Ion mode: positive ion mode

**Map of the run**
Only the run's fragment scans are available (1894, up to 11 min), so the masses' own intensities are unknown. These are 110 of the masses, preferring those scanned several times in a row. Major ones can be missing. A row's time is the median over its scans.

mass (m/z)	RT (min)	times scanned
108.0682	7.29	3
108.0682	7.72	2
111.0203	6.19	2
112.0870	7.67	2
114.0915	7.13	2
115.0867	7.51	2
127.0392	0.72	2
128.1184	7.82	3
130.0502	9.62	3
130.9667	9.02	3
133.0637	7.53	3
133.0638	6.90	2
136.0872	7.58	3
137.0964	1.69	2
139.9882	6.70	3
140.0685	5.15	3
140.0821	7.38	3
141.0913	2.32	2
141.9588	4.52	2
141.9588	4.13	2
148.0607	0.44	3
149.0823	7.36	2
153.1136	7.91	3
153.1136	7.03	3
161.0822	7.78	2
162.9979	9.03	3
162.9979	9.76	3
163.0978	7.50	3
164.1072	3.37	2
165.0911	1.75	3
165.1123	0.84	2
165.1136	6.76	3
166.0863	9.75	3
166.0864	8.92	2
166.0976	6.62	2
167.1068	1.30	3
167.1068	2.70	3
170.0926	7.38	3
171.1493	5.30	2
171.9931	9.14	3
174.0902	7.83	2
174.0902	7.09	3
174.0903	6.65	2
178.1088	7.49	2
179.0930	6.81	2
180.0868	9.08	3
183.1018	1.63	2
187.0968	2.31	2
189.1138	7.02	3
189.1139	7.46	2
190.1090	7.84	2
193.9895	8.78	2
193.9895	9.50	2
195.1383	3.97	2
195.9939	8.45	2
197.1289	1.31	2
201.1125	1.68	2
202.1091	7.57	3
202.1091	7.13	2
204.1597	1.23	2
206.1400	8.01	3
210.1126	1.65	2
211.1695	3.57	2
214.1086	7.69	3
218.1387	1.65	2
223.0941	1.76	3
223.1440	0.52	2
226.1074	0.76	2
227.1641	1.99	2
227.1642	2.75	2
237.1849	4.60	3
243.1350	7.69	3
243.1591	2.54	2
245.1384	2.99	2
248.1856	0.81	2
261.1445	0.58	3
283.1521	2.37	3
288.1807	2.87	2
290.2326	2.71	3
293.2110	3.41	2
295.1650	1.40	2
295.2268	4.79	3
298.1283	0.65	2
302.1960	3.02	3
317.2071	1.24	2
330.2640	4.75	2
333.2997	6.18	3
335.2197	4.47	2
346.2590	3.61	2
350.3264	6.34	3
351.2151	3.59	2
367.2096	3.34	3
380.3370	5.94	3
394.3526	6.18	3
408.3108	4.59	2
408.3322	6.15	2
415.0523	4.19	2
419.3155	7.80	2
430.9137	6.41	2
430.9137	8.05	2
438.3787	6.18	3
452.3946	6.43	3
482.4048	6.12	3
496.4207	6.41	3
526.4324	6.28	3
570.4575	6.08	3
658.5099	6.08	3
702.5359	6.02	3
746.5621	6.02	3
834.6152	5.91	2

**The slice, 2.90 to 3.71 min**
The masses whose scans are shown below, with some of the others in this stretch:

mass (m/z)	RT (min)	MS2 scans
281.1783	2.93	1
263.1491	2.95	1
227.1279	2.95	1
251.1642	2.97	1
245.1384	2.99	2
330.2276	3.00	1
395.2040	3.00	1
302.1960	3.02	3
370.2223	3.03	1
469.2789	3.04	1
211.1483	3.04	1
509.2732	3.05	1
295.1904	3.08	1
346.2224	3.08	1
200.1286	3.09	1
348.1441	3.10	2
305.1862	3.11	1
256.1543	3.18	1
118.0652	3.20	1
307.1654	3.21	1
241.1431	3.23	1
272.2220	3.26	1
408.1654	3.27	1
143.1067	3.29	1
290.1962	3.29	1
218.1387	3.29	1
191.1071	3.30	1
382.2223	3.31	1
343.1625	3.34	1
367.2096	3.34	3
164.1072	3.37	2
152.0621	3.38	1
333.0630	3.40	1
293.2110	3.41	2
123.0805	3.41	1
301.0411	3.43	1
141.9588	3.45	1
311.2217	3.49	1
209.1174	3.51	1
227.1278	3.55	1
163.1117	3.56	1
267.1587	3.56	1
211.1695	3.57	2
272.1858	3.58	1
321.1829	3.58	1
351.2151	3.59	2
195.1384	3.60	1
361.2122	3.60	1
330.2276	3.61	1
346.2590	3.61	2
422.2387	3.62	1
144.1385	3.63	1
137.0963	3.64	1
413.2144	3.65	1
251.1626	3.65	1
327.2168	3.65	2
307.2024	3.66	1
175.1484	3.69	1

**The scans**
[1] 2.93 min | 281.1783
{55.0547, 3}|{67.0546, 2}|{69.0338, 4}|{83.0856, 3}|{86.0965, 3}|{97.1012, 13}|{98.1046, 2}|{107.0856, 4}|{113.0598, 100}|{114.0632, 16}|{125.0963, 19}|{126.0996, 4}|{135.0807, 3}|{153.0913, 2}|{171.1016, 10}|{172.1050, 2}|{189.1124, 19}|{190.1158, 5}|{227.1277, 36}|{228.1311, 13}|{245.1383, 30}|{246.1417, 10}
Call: Best ion formula, uncertain: C12H26NO6+. The selected precursor is its M+1 isotope peak.

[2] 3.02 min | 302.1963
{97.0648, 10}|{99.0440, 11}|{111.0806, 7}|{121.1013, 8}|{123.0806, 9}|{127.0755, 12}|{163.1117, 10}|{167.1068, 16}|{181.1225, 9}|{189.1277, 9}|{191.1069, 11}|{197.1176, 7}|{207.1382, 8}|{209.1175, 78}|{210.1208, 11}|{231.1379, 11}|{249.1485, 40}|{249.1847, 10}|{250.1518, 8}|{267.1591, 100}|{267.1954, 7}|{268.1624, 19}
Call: C15H28NO5+; most likely C15H24O5 as [M+NH4]+. No structure assigned.
Annotated peaks: 97.0648: C6H9O+ | 99.0440: C5H7O2+ | 111.0806: C7H11O+ | 121.1013: C9H13+ | 123.0806: C8H11O+ | 127.0755: C7H11O2+ | 163.1117: C11H15O+ | 167.1068: C10H15O2+ | 181.1225: C11H17O2+ | 189.1277: C13H17O+ | 191.1069: C12H15O2+ | 197.1176: C11H17O3+ | 207.1382: C13H19O2+ | 209.1175: C12H17O3+ | 231.1379: C15H19O2+ | 249.1485: C15H21O3+ (2 H2O + NH3 lost) | 267.1591: C15H23O4+ (H2O + NH3 lost)

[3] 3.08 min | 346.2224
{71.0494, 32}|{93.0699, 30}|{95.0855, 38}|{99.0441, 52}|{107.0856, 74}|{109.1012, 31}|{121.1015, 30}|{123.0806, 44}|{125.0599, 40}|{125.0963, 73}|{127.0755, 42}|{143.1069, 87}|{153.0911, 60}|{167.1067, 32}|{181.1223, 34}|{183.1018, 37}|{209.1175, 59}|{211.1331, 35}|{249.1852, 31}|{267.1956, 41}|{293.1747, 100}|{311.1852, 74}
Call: C17H32NO6+; most likely C17H28O6 as [M+NH4]+. No structure assigned.
Annotated peaks: 71.0494: C4H7O+ | 93.0699: C7H9+ | 95.0855: C7H11+ | 99.0441: C5H7O2+ | 107.0856: C8H11+ | 109.1012: C8H13+ | 121.1015: C9H13+ | 123.0806: C8H11O+ | 125.0599: C7H9O2+ | 125.0963: C8H13O+ | 127.0755: C7H11O2+ | 143.1069: C8H15O2+ | 153.0911: C9H13O2+ | 167.1067: C10H15O2+ | 181.1223: C11H17O2+ | 183.1018: C10H15O3+ | 211.1331: C12H19O3+ | 249.1852: C16H25O2+ | 267.1956: C16H27O3+ (CH5NO3 lost) | 293.1747: C17H25O4+ (2 H2O + NH3 lost) | 311.1852: C17H27O5+ (H2O + NH3 lost)

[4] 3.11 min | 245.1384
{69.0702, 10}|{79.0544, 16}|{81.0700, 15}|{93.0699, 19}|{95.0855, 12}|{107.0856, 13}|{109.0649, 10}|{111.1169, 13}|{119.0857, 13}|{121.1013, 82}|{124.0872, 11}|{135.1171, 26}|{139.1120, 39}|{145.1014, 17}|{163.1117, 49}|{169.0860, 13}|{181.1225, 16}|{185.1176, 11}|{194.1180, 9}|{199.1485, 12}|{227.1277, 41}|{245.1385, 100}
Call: C12H21O5+; most likely C12H20O5 as [M+H]+. No structure assigned.
Candidates for C12H20O5 [M+H]+, with the chance of each: Pandangolide 1a, CC1CCCCCC(O)C(=O)C(O)CC(=O)O1 0.09 | 6-[5-(carboxymethyl)oxolan-2-yl]hexanoic acid, O=C(O)CCCCCC1CCC(CC(=O)O)O1 0.05 | O=C(O)CCCCCCCC1OC(=O)CC1O 0.03 | something else 0.83
Annotated peaks: 69.0702: C5H9+ | 79.0544: C6H7+ | 81.0700: C6H9+ | 93.0699: C7H9+ | 95.0855: C7H11+ | 107.0856: C8H11+ | 109.0649: C7H9O+ | 111.1169: C8H15+ | 119.0857: C9H11+ | 121.1013: C9H13+ | 135.1171: C10H15+ | 139.1120: C9H15O+ | 145.1014: C11H13+ | 163.1117: C11H15O+ | 169.0860: C9H13O3+ (C3H8O2 lost) | 181.1225: C11H17O2+ (CH2O2 + H2O lost) | 185.1176: C10H17O3+ (C2H4O2 lost) | 227.1277: C12H19O4+ (H2O lost) | 245.1385: C12H21O5+ (precursor)

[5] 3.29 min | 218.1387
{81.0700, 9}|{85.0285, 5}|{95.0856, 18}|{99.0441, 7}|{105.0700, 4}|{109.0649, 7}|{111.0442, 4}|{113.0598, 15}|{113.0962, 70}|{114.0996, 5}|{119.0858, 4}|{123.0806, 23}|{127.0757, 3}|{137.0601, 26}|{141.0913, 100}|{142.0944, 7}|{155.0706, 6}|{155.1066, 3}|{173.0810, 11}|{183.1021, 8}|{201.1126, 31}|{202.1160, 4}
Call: Composition C10H20NO4+; not identified further.
Annotated peaks: 81.0700: C6H9+ | 85.0285: C4H5O2+ | 95.0856: C7H11+ | 99.0441: C5H7O2+ | 105.0700: C8H9+ | 109.0649: C7H9O+ | 111.0442: C6H7O2+ | 113.0598: C6H9O2+ | 113.0962: C7H13O+ | 123.0806: C8H11O+ | 137.0601: C8H9O2+ | 141.0913: C8H13O2+ (C2H7NO2 lost) | 155.0706: C8H11O3+ | 173.0810: C8H13O4+ (C2H7N lost) | 183.1021: C10H15O3+ (H2O + NH3 lost) | 201.1126: C10H17O4+ (NH3 lost)

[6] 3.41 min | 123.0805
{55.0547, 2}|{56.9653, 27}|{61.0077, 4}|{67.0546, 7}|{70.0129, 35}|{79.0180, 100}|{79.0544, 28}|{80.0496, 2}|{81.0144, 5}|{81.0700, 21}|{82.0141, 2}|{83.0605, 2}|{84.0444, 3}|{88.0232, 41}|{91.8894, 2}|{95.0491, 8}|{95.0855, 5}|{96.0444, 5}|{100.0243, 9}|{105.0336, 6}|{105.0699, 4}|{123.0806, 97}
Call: C8H11O+; most likely C8H10O as [M+H]+. No structure assigned.
Annotated peaks: 67.0546: C5H7+ (C3H4O lost) | 79.0180: C5H3O+ (C3H8 lost) | 79.0544: C6H7+ (C2H4O lost) | 81.0700: C6H9+ (C2H2O lost) | 95.0491: C6H7O+ (C2H4 lost) | 95.0855: C7H11+ (CO lost) | 105.0699: C8H9+ (H2O lost) | 123.0806: C8H11O+ (precursor)

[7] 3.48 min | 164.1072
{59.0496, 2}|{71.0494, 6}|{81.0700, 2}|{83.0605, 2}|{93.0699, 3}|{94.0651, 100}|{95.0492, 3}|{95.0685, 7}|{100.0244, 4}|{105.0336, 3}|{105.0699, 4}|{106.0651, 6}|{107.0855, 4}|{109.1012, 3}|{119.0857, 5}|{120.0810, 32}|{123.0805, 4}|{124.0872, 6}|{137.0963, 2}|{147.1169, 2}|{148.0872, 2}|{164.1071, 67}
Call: C10H14NO+; most likely C10H13NO as [M+H]+. No structure assigned.
Annotated peaks: 71.0494: C4H7O+ (C6H7N lost) | 94.0651: C6H8N+ (C4H6O lost) | 106.0651: C7H8N+ (C3H6O lost) | 107.0855: C8H11+ (C2H3NO lost) | 119.0857: C9H11+ (CH3NO lost) | 120.0810: C8H10N+ (C2H4O lost) | 123.0805: C8H11O+ (C2H3N lost) | 164.1071: C10H14NO+ (precursor)

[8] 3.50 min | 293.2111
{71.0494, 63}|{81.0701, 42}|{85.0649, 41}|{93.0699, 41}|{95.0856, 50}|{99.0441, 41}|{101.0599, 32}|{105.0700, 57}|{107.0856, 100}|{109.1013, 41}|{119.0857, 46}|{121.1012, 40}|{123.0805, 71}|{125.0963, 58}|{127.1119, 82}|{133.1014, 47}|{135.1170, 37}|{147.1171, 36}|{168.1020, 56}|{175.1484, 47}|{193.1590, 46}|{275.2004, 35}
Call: Composition C18H29O3+; not identified further.
Annotated peaks: 71.0494: C4H7O+ | 81.0701: C6H9+ | 85.0649: C5H9O+ | 93.0699: C7H9+ | 95.0856: C7H11+ | 99.0441: C5H7O2+ | 101.0599: C5H9O2+ | 105.0700: C8H9+ | 107.0856: C8H11+ | 109.1013: C8H13+ | 119.0857: C9H11+ | 121.1012: C9H13+ | 123.0805: C8H11O+ | 125.0963: C8H13O+ | 127.1119: C8H15O+ | 133.1014: C10H13+ | 135.1170: C10H15+ | 147.1171: C11H15+ | 175.1484: C13H19+ | 193.1590: C13H21O+ | 275.2004: C18H27O2+ (H2O lost)

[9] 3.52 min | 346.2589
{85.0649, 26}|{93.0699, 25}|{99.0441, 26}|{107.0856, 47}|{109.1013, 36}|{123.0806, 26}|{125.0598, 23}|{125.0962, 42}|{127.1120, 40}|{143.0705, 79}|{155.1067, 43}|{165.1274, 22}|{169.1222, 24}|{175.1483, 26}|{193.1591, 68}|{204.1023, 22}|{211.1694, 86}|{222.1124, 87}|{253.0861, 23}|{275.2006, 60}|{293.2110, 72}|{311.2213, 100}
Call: C18H36NO5+; most likely C18H32O5 as [M+NH4]+. No structure assigned.
Annotated peaks: 85.0649: C5H9O+ | 93.0699: C7H9+ | 99.0441: C5H7O2+ | 107.0856: C8H11+ | 109.1013: C8H13+ | 123.0806: C8H11O+ | 125.0598: C7H9O2+ | 125.0962: C8H13O+ | 127.1120: C8H15O+ | 143.0705: C7H11O3+ | 155.1067: C9H15O2+ | 165.1274: C11H17O+ | 169.1222: C10H17O2+ | 175.1483: C13H19+ | 211.1694: C13H23O2+ | 275.2006: C18H27O2+ | 293.2110: C18H29O3+ (2 H2O + NH3 lost) | 311.2213: C18H31O4+ (H2O + NH3 lost)

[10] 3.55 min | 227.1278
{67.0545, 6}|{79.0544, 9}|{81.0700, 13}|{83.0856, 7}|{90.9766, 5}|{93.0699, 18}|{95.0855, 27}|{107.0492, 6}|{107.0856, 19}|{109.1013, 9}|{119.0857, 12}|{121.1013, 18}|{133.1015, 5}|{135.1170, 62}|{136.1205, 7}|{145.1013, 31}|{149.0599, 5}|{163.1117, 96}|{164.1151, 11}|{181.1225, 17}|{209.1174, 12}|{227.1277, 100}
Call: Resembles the [M+H]+ spectrum of Dodecanedioic acid (O=C(O)CCCCCCCCCCC(=O)O, m/z 231.1591); the precursor differs by -H4. Likely C12H18O4, observed as [M+H]+. The scaffold is a hypothesis.
Annotated peaks: 67.0545: C5H7+ | 79.0544: C6H7+ | 81.0700: C6H9+ | 83.0856: C6H11+ | 93.0699: C7H9+ | 95.0855: C7H11+ | 107.0492: C7H7O+ | 107.0856: C8H11+ | 109.1013: C8H13+ | 119.0857: C9H11+ | 121.1013: C9H13+ | 133.1015: C10H13+ (C2H6O4 lost) | 135.1170: C10H15+ (C2H4O4 lost) | 145.1013: C11H13+ | 163.1117: C11H15O+ (CH2O2 + H2O lost) | 181.1225: C11H17O2+ (CH2O2 lost) | 209.1174: C12H17O3+ (H2O lost) | 227.1277: C12H19O4+ (precursor)

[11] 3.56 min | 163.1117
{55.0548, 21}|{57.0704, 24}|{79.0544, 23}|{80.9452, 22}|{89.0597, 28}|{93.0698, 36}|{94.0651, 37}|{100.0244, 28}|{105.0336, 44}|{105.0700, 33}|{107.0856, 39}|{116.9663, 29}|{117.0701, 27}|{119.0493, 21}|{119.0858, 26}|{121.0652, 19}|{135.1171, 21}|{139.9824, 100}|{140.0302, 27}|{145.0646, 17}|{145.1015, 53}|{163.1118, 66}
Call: Composition C11H15O+; not identified further.
Annotated peaks: 55.0548: C4H7+ | 57.0704: C4H9+ | 79.0544: C6H7+ (C5H8O lost) | 93.0698: C7H9+ (C4H6O lost) | 105.0336: C7H5O+ (C4H10 lost) | 105.0700: C8H9+ (C3H6O lost) | 107.0856: C8H11+ (C3H4O lost) | 117.0701: C9H9+ (C2H6O lost) | 119.0493: C8H7O+ (C3H8 lost) | 119.0858: C9H11+ (C2H4O lost) | 121.0652: C8H9O+ (C3H6 lost) | 135.1171: C10H15+ (CO lost) | 145.1015: C11H13+ (H2O lost) | 163.1118: C11H15O+ (precursor)

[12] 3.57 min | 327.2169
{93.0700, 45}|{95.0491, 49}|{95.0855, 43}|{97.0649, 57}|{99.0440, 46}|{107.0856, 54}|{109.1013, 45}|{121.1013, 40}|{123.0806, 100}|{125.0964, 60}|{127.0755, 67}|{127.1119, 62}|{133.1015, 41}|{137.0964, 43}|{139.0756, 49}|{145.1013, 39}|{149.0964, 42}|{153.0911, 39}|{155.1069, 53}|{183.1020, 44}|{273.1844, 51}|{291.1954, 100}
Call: Composition C18H31O5+; not identified further.
Annotated peaks: 93.0700: C7H9+ | 95.0491: C6H7O+ | 95.0855: C7H11+ | 97.0649: C6H9O+ | 99.0440: C5H7O2+ | 107.0856: C8H11+ | 109.1013: C8H13+ | 121.1013: C9H13+ | 123.0806: C8H11O+ | 125.0964: C8H13O+ | 127.0755: C7H11O2+ | 127.1119: C8H15O+ | 133.1015: C10H13+ | 137.0964: C9H13O+ | 139.0756: C8H11O2+ | 145.1013: C11H13+ | 149.0964: C10H13O+ | 153.0911: C9H13O2+ | 155.1069: C9H15O2+ | 183.1020: C10H15O3+ | 273.1844: C18H25O2+ (3 H2O lost) | 291.1954: C18H27O3+ (2 H2O lost)

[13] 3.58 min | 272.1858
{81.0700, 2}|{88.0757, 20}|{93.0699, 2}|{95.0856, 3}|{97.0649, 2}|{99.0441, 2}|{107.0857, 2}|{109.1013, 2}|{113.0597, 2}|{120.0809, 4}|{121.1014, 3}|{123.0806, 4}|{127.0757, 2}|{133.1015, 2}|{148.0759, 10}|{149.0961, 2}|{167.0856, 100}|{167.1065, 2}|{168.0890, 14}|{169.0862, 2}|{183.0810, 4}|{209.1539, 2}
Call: Best ion formula, uncertain: C14H26NO4+. Some main peaks are unassigned, so the spectrum may be mixed.

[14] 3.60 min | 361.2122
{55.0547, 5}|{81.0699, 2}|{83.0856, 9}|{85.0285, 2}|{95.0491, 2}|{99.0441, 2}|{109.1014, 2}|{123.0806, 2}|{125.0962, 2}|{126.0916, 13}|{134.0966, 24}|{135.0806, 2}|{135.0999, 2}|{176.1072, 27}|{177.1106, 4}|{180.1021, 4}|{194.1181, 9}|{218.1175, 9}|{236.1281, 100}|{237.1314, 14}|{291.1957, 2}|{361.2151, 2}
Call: Best ion formula, uncertain: C20H29N2O4+. A better scan would help confirm this.
Annotated peaks: 55.0547: C4H7+ | 83.0856: C6H11+ | 126.0916: C7H12NO+ | 134.0966: C9H12N+ | 176.1072: C11H14NO+ | 194.1181: C11H16NO2+ | 218.1175: C13H16NO2+ | 236.1281: C13H18NO3+ | 361.2151: C20H29N2O4+ (precursor)

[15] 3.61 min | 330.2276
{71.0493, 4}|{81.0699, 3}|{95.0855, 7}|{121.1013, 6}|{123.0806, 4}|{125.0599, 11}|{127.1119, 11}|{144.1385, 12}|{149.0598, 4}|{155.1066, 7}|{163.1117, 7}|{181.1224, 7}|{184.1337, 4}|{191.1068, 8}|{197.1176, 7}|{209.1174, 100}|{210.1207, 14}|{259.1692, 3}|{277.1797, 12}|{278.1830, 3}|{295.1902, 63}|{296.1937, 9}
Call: C17H32NO5+; most likely C17H28O5 as [M+NH4]+. No structure assigned. Some main peaks are unassigned, so the spectrum may be mixed.

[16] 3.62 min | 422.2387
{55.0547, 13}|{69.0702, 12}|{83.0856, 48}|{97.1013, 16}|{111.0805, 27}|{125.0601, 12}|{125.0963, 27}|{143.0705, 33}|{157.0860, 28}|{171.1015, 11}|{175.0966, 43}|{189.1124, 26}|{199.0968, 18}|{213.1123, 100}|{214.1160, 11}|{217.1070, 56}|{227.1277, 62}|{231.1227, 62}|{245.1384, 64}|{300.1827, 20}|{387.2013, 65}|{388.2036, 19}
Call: Best ion formula, uncertain: C19H36NO9+.
Annotated peaks: 55.0547: C4H7+ | 69.0702: C5H9+ | 83.0856: C6H11+ | 97.1013: C7H13+ | 111.0805: C7H11O+ | 125.0601: C7H9O2+ | 125.0963: C8H13O+ | 143.0705: C7H11O3+ | 157.0860: C8H13O3+ | 171.1015: C9H15O3+ | 175.0966: C8H15O4+ | 189.1124: C9H17O4+ | 199.0968: C10H15O4+ | 213.1123: C11H17O4+ | 217.1070: C10H17O5+ | 227.1277: C12H19O4+ | 231.1227: C11H19O5+ | 245.1384: C12H21O5+ | 387.2013: C19H31O8+ (H2O + NH3 lost)

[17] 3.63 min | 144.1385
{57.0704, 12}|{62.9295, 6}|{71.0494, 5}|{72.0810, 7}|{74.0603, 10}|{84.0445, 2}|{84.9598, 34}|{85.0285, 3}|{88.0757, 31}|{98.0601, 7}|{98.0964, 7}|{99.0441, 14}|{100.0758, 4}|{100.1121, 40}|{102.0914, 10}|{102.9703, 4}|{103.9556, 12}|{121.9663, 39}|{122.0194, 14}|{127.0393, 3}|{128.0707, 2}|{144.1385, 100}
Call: C8H18NO+; most likely C8H17NO as [M+H]+. No structure assigned.

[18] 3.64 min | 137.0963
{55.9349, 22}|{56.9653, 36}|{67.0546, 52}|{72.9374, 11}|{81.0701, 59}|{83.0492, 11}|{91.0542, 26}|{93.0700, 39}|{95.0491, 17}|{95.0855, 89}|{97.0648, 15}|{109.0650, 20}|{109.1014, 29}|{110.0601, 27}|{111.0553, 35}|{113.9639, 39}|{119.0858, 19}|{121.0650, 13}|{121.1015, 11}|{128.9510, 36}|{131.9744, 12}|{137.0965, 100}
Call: C9H13O+; most likely C9H12O as [M+H]+. No structure assigned.
Annotated peaks: 67.0546: C5H7+ (C4H6O lost) | 81.0701: C6H9+ (C3H4O lost) | 83.0492: C5H7O+ (C4H6 lost) | 91.0542: C7H7+ (C2H6O lost) | 93.0700: C7H9+ (C2H4O lost) | 95.0491: C6H7O+ (C3H6 lost) | 95.0855: C7H11+ (C2H2O lost) | 97.0648: C6H9O+ (C3H4 lost) | 109.0650: C7H9O+ (C2H4 lost) | 109.1014: C8H13+ (CO lost) | 119.0858: C9H11+ (H2O lost) | 121.0650: C8H9O+ (CH4 lost) | 137.0965: C9H13O+ (precursor)

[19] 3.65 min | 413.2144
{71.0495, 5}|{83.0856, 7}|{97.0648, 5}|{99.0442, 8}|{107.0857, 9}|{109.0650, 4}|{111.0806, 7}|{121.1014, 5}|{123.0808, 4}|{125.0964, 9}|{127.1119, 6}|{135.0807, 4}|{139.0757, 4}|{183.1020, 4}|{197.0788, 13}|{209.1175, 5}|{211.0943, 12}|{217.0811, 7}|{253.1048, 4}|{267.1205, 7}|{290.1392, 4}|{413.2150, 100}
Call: By mass alone: 139.0757 C8H11O2+, 135.0807 C9H11O+, 127.1119 C8H15O+, 125.0964 C8H13O+, 123.0808 C8H11O+, 121.1014 C9H13+, 111.0806 C7H11O+, 109.0650 C7H9O+, 107.0857 C8H11+, 99.0442 C5H7O2+, 97.0648 C6H9O+, 83.0856 C6H11+, 71.0495 C4H7O+. No formula scored well. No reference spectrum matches.

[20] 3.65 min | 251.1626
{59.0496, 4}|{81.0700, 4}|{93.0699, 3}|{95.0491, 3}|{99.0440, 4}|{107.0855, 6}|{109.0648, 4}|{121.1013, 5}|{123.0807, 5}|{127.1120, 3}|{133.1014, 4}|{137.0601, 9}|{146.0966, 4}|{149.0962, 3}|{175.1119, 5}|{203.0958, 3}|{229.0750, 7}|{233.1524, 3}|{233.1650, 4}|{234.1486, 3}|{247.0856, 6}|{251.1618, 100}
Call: Best ion formula, uncertain: C13H24NaO3+.
Annotated peaks: 59.0496: C3H7O+ | 81.0700: C6H9+ | 93.0699: C7H9+ | 95.0491: C6H7O+ | 99.0440: C5H7O2+ | 107.0855: C8H11+ | 109.0648: C7H9O+ | 121.1013: C9H13+ | 123.0807: C8H11O+ | 127.1120: C8H15O+ | 133.1014: C10H13+ | 149.0962: C10H13O+ | 233.1524: C13H22NaO2+ (H2O lost) | 251.1618: C13H24NaO3+ (precursor)

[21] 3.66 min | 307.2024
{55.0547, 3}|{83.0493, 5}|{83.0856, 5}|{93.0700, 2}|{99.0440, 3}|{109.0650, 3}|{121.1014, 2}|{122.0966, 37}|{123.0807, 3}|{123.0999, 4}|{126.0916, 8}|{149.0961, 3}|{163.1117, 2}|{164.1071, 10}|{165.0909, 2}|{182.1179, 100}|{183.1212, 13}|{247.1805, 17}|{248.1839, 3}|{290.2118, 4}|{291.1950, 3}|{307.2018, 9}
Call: Best ion formula, uncertain: C17H27N2O3+.
Annotated peaks: 83.0493: C5H7O+ | 83.0856: C6H11+ | 122.0966: C8H12N+ | 126.0916: C7H12NO+ | 164.1071: C10H14NO+ | 182.1179: C10H16NO2+ | 247.1805: C15H23N2O+ (C2H4O2 lost) | 307.2018: C17H27N2O3+ (precursor)

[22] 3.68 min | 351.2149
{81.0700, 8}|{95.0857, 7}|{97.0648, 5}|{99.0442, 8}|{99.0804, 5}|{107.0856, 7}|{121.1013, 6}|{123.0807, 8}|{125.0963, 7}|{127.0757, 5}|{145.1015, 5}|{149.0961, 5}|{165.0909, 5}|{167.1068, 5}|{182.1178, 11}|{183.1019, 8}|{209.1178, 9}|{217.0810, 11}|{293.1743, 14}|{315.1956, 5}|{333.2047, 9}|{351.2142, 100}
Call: Comes out with scan 9, and the two masses fit one molecule, C18H32O5, as [M+NH4]+ there and [M+Na]+ here. So this ion is probably C18H32NaO5+.
Annotated peaks: 81.0700: C6H9+ | 95.0857: C7H11+ | 97.0648: C6H9O+ | 99.0442: C5H7O2+ | 99.0804: C6H11O+ | 107.0856: C8H11+ | 121.1013: C9H13+ | 123.0807: C8H11O+ | 125.0963: C8H13O+ | 127.0757: C7H11O2+ | 145.1015: C11H13+ | 149.0961: C10H13O+ | 165.0909: C10H13O2+ | 167.1068: C10H15O2+ | 183.1019: C10H15O3+ | 209.1178: C12H17O3+ | 333.2047: C18H30NaO4+ (H2O lost) | 351.2142: C18H32NaO5+ (precursor)

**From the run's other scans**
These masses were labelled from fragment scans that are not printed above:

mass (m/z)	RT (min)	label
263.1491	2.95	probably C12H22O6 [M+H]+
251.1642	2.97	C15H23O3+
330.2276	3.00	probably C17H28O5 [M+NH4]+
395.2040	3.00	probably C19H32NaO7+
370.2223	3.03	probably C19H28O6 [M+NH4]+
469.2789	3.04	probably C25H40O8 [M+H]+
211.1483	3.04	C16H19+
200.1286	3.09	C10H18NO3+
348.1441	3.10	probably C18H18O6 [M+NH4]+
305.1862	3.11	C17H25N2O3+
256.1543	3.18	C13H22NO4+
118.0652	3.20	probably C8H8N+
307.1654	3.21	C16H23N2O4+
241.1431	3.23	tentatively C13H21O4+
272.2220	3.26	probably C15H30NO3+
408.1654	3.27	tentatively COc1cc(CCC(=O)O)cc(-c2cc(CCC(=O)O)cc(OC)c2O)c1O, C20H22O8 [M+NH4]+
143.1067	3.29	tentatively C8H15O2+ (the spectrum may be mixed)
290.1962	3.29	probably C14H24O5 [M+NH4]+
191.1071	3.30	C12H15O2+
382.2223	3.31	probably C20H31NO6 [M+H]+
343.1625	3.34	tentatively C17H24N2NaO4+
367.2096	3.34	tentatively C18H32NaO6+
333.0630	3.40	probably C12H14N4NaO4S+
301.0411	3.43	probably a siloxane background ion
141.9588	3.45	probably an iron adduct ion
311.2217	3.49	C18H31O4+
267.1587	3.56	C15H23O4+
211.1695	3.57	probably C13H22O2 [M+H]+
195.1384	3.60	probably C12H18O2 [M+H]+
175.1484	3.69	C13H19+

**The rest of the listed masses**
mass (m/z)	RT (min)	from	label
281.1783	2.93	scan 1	perhaps an isotope peak of C12H26NO6+
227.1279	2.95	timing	probably [M+H-2H2O]+ of the molecule that gives 263.1491 (C12H22O6)
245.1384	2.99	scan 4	probably C12H20O5 [M+H]+
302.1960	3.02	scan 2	probably C15H24O5 [M+NH4]+
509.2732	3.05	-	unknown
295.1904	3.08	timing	probably [M+H-H2O]+ of the molecule that gives 330.2276 (C17H28O5)
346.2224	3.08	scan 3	probably C17H28O6 [M+NH4]+
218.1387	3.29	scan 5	C10H20NO4+
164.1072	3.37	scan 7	probably C10H13NO [M+H]+
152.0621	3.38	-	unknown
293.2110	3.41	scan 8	C18H29O3+
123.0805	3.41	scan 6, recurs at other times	probably C8H10O [M+H]+ (perhaps background, or a peak's tail)
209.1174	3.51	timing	probably [M+H-H2O]+ of the molecule that gives 227.1278 (C12H18O4)
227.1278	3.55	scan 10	probably C12H18O4 [M+H]+
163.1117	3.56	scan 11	C11H15O+
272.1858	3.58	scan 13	tentatively C14H26NO4+ (the spectrum may be mixed)
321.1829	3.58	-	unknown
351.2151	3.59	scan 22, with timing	probably [M+Na]+ of the molecule that gives 346.2590 (C18H32O5)
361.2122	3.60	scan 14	tentatively C20H29N2O4+
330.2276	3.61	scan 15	probably C17H28O5 [M+NH4]+ (the spectrum may be mixed)
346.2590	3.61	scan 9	probably C18H32O5 [M+NH4]+
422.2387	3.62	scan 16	tentatively C19H36NO9+
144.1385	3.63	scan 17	probably C8H17NO [M+H]+
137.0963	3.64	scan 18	probably C9H12O [M+H]+
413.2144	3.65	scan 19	unknown
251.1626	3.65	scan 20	tentatively C13H24NaO3+
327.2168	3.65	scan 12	C18H31O5+
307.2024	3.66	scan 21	tentatively C17H27N2O3+

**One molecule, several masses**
- At 2.95 min, 2 masses probably come from one molecule, C12H22O6: 263.1491 [M+H]+ and 227.1279 [M+H-2H2O]+.
- At 3.00 min, 2 masses probably come from one molecule, C17H28O5: 330.2276 [M+NH4]+ and 295.1904 [M+H-H2O]+.
- At 3.55 min, 2 masses probably come from one molecule, C12H18O4: 227.1278 [M+H]+ and 209.1174 [M+H-H2O]+.
- At 3.61 min, 2 masses probably come from one molecule, C18H32O5: 346.2590 [M+NH4]+ and 351.2151 [M+Na]+.